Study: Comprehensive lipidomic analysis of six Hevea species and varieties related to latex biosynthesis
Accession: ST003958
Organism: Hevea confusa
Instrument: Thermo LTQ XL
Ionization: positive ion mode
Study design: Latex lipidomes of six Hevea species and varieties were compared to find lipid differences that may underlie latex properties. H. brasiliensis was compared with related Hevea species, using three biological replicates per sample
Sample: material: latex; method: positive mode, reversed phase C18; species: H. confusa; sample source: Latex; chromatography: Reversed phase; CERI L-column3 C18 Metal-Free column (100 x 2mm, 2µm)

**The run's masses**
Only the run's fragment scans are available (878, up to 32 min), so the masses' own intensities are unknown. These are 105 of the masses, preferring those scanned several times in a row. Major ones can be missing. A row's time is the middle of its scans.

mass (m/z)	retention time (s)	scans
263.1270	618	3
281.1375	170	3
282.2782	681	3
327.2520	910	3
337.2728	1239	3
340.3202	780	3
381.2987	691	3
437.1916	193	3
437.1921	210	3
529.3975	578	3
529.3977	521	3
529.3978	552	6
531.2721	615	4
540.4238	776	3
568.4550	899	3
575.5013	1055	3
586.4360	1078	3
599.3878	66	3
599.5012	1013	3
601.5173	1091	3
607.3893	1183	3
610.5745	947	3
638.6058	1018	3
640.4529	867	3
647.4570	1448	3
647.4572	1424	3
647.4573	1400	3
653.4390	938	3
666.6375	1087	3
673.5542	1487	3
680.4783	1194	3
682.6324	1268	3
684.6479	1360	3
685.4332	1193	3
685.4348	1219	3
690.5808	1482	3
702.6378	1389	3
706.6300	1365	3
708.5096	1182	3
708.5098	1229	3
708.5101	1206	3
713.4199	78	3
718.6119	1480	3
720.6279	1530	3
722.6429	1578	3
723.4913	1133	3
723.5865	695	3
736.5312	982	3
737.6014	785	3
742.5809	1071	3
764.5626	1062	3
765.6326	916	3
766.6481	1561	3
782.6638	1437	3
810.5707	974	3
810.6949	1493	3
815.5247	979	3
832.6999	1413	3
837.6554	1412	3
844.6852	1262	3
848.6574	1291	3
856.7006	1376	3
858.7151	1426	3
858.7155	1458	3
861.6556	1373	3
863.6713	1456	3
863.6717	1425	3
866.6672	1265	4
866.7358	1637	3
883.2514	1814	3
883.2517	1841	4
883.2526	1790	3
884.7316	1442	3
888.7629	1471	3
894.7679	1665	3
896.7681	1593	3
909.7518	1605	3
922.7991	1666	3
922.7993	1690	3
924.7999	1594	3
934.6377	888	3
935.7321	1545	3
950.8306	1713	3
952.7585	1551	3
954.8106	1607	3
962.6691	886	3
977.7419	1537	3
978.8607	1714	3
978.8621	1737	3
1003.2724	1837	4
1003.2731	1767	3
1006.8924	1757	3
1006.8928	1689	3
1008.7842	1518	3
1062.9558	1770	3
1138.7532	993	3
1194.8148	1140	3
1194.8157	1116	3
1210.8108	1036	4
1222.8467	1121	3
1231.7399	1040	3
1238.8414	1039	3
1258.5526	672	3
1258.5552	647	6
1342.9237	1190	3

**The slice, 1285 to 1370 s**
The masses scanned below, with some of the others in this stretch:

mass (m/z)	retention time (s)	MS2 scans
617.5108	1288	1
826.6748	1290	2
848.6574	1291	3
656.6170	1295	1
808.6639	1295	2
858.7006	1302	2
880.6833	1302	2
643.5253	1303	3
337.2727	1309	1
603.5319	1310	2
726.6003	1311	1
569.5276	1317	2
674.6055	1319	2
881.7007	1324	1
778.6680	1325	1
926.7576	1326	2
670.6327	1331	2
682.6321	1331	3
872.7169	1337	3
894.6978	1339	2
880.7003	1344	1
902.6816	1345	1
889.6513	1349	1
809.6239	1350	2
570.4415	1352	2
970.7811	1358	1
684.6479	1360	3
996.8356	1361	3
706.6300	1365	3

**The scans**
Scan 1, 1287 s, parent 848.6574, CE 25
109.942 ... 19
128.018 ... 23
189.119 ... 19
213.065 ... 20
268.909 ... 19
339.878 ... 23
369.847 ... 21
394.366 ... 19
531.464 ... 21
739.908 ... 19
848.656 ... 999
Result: Ion formula probably C48H91NNaO9+. Another ion of the same compound would help confirm this.

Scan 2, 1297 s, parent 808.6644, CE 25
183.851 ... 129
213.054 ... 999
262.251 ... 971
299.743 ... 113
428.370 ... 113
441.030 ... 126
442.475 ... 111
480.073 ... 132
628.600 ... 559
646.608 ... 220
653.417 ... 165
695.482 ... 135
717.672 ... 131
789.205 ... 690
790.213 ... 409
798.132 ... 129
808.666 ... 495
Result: A weak lead: HexCer 42:3;O2, C48H89NO8, [M+H]+. (p = 0.65).
Peak formulas, by exact mass:
  808.666 precursor
  717.672 C47H89O4+ (CHNO4 lost)
  628.600 C42H78NO2+ (C6H12O6 lost)
  262.251 C18H32N+
  213.054 C13H9O3+

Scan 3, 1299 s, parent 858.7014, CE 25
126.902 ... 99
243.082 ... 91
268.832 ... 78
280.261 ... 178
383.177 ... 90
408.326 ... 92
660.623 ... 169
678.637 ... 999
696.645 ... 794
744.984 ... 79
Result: C49H96NO10+; most likely C49H95NO10 as [M+H]+. No structure assigned. (p = 0.92). Class: Sphingolipids.
Peak formulas, by exact mass:
  696.645 C43H86NO5+ (C6H10O5 lost)
  678.637 C43H84NO4+ (C6H12O6 lost)

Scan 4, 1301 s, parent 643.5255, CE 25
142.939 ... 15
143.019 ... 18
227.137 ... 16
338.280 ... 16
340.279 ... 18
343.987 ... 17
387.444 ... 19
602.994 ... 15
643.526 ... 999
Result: The ion is C39H72NaO5+. Another ion of the same compound would help confirm this.

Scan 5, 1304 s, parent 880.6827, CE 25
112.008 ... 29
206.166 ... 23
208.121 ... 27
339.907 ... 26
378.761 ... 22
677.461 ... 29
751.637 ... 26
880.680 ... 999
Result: Elutes with scan 3, and together they fit one molecule, C49H95NO10, as [M+H]+ there and [M+Na]+ here. So this ion is probably C49H95NNaO10+.

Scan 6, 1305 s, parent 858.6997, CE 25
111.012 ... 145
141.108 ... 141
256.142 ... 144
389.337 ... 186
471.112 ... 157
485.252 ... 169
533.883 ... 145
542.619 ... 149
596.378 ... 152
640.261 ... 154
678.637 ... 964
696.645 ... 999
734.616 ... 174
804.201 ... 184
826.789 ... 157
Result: The ion is C49H96NO10+. This scan alone may not settle the call.

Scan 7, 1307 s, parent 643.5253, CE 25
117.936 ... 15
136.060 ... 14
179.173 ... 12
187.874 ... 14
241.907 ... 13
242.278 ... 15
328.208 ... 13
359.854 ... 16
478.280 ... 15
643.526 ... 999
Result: The ion is C39H72NaO5+. Another ion of the same compound would help confirm this.

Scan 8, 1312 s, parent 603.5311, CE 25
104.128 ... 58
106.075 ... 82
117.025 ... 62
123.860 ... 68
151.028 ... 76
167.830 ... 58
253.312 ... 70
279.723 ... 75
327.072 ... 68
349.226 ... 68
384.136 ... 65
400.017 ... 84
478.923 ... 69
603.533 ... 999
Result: Ion formula probably C39H71O4+. This scan alone may not settle the call.

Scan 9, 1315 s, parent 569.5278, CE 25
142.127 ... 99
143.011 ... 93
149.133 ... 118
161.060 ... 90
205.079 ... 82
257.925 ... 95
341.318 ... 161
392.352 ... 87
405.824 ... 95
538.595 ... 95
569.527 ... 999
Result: Ion formula probably C39H69O2+.

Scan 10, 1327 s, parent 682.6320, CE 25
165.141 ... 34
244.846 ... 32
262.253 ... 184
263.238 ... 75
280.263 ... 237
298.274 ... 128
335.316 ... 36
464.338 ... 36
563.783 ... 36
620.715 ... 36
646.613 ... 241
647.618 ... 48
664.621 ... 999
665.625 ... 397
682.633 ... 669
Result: C42H84NO5+; most likely C42H83NO5 as [M+H]+. No structure assigned. (p = 0.96). Class: Sphingolipids.
Peak formulas, by exact mass:
  682.633 precursor
  664.621 C42H82NO4+ (H2O lost)
  262.253 C18H32N+

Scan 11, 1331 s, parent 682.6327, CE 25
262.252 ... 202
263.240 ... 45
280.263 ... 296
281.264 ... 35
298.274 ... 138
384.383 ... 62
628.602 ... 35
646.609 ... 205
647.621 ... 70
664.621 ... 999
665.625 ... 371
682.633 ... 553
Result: C42H84NO5+; most likely C42H83NO5 as [M+H]+. No structure assigned. (p = 0.98). Class: Sphingolipids.
Peak formulas, by exact mass:
  682.633 precursor
  664.621 C42H82NO4+ (H2O lost)
  646.609 C42H80NO3+ (2 H2O lost)
  262.252 C18H32N+

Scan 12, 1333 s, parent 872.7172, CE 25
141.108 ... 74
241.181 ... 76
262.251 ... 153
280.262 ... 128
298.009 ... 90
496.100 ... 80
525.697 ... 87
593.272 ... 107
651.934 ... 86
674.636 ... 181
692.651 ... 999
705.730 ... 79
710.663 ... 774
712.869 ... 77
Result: [M+H]+ of HexCer 44:1;O4, C50H97NO10. (p = 1.00).
Peak formulas, by exact mass:
  710.663 C44H88NO5+ (C6H10O5 lost)
  692.651 C44H86NO4+ (C6H12O6 lost)
  280.262 C18H34NO+
  262.251 C18H32N+

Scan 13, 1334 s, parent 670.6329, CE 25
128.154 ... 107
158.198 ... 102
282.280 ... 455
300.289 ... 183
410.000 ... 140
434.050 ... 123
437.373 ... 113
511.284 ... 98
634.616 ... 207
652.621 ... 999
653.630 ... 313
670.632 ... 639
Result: C41H84NO5+; most likely C41H83NO5 as [M+H]+. No structure assigned. This scan alone may not settle the call. (p = 0.91).
Peak formulas, by exact mass:
  670.632 precursor
  652.621 C41H82NO4+ (H2O lost)
  300.289 C18H38NO2+

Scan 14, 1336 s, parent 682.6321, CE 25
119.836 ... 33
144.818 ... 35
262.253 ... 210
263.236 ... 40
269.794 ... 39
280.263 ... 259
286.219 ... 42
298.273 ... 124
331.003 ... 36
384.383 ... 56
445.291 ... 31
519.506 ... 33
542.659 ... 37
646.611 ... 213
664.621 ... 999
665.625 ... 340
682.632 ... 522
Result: C42H84NO5+; most likely C42H83NO5 as [M+H]+. No structure assigned. (p = 0.96).
Peak formulas, by exact mass:
  682.632 precursor
  664.621 C42H82NO4+ (H2O lost)
  646.611 C42H80NO3+ (2 H2O lost)
  384.383 C24H50NO2+
  298.273 C18H36NO2+
  280.263 C18H34NO+
  262.253 C18H32N+

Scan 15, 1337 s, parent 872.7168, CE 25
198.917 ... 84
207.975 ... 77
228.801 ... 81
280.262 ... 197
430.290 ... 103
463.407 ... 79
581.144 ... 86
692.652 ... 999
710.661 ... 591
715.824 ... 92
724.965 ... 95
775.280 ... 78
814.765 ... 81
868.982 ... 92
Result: C50H98NO10+; most likely C50H97NO10 as [M+H]+. No structure assigned. (p = 0.99).
Peak formulas, by exact mass:
  710.661 C44H88NO5+ (C6H10O5 lost)
  692.652 C44H86NO4+ (C6H12O6 lost)
  280.262 C18H34NO+

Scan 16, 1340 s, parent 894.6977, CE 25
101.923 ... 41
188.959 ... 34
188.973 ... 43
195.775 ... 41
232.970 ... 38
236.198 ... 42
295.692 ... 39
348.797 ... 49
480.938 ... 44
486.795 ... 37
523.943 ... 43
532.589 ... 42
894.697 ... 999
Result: Appears at about the same time as scan 12, and the two masses fit one molecule, C50H97NO10, as [M+H]+ there and [M+Na]+ here. So this ion is probably C50H97NNaO10+.

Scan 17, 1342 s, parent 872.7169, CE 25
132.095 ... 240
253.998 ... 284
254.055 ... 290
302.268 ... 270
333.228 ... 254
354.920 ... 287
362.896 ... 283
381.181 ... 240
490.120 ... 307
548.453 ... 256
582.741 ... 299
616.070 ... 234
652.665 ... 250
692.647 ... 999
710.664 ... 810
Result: The ion is C50H98NO10+. This scan alone may not settle the call.

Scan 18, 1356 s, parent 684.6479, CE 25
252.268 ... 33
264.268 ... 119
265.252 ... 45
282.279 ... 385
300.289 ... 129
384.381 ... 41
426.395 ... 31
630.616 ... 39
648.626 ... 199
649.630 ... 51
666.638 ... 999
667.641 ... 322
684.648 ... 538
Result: A weak lead: Cer 42:0;O4, C42H85NO5, [M+H]+. (p = 0.55).
Peak formulas, by exact mass:
  684.648 precursor
  666.638 C42H84NO4+ (H2O lost)
  648.626 C42H82NO3+ (2 H2O lost)
  384.381 C24H50NO2+
  300.289 C18H38NO2+
  265.252 C18H33O+
  264.268 C18H34N+

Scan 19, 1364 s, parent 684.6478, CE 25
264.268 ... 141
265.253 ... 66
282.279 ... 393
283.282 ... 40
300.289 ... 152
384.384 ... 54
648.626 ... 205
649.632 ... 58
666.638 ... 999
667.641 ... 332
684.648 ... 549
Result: A weak lead: Cer 42:0;O4, C42H85NO5, [M+H]+. (p = 0.56).
Peak formulas, by exact mass:
  684.648 precursor
  666.638 C42H84NO4+ (H2O lost)
  648.626 C42H82NO3+ (2 H2O lost)
  300.289 C18H38NO2+
  264.268 C18H34N+

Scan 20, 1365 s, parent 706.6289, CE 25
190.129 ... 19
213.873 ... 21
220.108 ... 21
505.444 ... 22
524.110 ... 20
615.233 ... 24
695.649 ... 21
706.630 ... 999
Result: The ion is C42H85NNaO5+. Another ion of the same compound would help confirm this.

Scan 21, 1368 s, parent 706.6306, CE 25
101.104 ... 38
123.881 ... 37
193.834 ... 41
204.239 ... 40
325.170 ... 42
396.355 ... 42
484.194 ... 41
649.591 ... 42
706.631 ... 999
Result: Ion formula probably C42H85NNaO5+. Another ion of the same compound would help confirm this.

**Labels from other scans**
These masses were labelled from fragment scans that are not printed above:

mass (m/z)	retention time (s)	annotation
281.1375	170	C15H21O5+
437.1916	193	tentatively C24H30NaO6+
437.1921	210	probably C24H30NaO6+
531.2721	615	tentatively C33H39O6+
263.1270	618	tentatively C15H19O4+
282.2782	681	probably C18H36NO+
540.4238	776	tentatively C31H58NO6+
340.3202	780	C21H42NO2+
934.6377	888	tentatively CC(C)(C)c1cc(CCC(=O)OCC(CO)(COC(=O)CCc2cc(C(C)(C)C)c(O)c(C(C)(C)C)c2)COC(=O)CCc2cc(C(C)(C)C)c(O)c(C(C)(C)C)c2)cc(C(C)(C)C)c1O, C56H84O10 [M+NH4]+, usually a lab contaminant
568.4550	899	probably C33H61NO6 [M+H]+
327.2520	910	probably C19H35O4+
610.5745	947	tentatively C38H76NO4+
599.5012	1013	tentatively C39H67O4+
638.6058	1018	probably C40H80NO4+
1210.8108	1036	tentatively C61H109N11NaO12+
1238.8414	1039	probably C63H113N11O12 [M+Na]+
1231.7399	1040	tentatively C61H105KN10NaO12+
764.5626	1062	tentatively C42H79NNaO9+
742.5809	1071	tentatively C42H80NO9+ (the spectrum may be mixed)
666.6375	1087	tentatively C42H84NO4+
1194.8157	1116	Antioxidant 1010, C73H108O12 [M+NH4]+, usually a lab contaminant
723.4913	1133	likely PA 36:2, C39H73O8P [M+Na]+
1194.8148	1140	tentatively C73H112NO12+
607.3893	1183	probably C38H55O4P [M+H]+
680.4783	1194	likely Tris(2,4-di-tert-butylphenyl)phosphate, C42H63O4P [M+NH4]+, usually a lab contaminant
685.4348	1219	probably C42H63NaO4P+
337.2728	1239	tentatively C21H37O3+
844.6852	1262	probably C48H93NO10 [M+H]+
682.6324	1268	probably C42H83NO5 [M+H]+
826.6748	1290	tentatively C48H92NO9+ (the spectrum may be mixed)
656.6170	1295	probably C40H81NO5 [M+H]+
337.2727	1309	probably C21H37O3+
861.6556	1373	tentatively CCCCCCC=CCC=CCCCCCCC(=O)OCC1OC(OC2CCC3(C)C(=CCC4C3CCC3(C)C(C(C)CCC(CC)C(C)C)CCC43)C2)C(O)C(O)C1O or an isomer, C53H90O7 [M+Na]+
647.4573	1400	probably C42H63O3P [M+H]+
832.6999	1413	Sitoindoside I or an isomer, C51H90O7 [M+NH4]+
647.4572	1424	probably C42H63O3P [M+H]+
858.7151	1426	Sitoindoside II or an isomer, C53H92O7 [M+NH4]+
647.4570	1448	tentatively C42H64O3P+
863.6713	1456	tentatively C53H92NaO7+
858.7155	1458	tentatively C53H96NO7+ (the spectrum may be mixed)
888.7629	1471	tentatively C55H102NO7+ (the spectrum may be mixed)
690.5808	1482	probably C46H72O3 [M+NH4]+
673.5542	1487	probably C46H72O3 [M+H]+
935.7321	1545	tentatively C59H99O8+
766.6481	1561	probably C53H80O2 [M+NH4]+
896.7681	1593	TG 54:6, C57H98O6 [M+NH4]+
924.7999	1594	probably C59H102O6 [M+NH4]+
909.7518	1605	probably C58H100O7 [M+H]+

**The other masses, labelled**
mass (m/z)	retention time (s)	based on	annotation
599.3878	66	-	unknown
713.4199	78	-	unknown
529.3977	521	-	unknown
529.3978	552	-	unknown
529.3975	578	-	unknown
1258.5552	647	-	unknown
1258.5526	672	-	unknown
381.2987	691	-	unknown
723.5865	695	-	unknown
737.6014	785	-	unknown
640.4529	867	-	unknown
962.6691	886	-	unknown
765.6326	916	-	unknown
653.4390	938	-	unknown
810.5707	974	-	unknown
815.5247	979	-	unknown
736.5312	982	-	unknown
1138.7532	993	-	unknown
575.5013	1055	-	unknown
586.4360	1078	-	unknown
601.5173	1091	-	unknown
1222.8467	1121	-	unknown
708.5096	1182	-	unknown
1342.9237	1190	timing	probably [2M+NH4]+ of the molecule that gives 680.4783 (likely Tris(2,4-di-tert-butylphenyl)phosphate), usually a lab contaminant
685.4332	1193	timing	probably [M+Na]+ of the molecule that gives 680.4783 (likely Tris(2,4-di-tert-butylphenyl)phosphate), usually a lab contaminant
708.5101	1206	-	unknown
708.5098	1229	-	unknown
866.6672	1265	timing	probably [M+Na]+ of the molecule that gives 844.6852 (C48H93NO10)
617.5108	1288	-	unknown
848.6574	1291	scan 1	tentatively C48H91NNaO9+
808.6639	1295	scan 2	tentatively HexCer 42:3;O2, C48H89NO8 [M+H]+
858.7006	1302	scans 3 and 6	probably C49H95NO10 [M+H]+
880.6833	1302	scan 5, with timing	probably [M+Na]+ of the molecule that gives 858.7006 (C49H95NO10)
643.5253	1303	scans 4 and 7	probably C39H72NaO5+
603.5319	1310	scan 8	tentatively C39H71O4+
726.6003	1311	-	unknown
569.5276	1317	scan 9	tentatively C39H69O2+
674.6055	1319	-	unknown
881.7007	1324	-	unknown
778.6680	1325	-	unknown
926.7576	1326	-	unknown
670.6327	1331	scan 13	probably C41H83NO5 [M+H]+
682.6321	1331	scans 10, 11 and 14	probably C42H83NO5 [M+H]+
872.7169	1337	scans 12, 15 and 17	HexCer 44:1;O4, C50H97NO10 [M+H]+
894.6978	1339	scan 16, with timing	probably [M+Na]+ of the molecule that gives 872.7169 (HexCer 44:1;O4)
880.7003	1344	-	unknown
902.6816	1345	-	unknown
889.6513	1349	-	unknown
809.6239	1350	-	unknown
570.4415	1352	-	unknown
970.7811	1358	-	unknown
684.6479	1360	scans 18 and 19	tentatively Cer 42:0;O4, C42H85NO5 [M+H]+
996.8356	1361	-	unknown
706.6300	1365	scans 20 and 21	probably C42H85NNaO5+
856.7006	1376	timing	probably [M+NH4]+ of the molecule that gives 861.6556 (C53H90O7)
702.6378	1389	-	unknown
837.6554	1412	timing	probably [M+Na]+ of the molecule that gives 832.6999 (Sitoindoside I or an isomer)
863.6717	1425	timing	probably [M+Na]+ of the molecule that gives 858.7151 (Sitoindoside II or an isomer)
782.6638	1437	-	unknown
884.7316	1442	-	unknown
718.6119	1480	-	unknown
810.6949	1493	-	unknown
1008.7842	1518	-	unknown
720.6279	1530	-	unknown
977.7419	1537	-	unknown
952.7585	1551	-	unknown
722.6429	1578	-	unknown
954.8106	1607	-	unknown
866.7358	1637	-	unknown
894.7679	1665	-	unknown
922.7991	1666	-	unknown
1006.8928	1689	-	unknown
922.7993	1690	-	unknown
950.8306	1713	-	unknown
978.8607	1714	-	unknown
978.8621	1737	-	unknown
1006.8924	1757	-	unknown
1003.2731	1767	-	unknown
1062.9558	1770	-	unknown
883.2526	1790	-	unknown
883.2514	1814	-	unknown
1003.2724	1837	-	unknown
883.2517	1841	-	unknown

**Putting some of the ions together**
- At 1194 s, 3 masses probably come from one molecule, likely Tris(2,4-di-tert-butylphenyl)phosphate (C42H63O4P), usually a lab contaminant: 680.4783 [M+NH4]+, 685.4332 [M+Na]+ and 1342.9237 [2M+NH4]+.
- At 1262 s, 2 masses probably come from one molecule, C48H93NO10: 844.6852 [M+H]+ and 866.6672 [M+Na]+.
- At 1302 s, 2 masses probably come from one molecule, C49H95NO10: 858.7006 [M+H]+ and 880.6833 [M+Na]+.
- At 1337 s, 2 masses probably come from one molecule, HexCer 44:1;O4 (C50H97NO10): 872.7169 [M+H]+ and 894.6978 [M+Na]+.
- At 1373 s, 2 masses probably come from one molecule, tentatively CCCCCCC=CCC=CCCCCCCC(=O)OCC1OC(OC2CCC3(C)C(=CCC4C3CCC3(C)C(C(C)CCC(CC)C(C)C)CCC43)C2)C(O)C(O)C1O or an isomer (C53H90O7): 861.6556 [M+Na]+ and 856.7006 [M+NH4]+.
- At 1413 s, 2 masses probably come from one molecule, Sitoindoside I or an isomer (C51H90O7): 832.6999 [M+NH4]+ and 837.6554 [M+Na]+.
- At 1426 s, 2 masses probably come from one molecule, Sitoindoside II or an isomer (C53H92O7): 858.7151 [M+NH4]+ and 863.6717 [M+Na]+.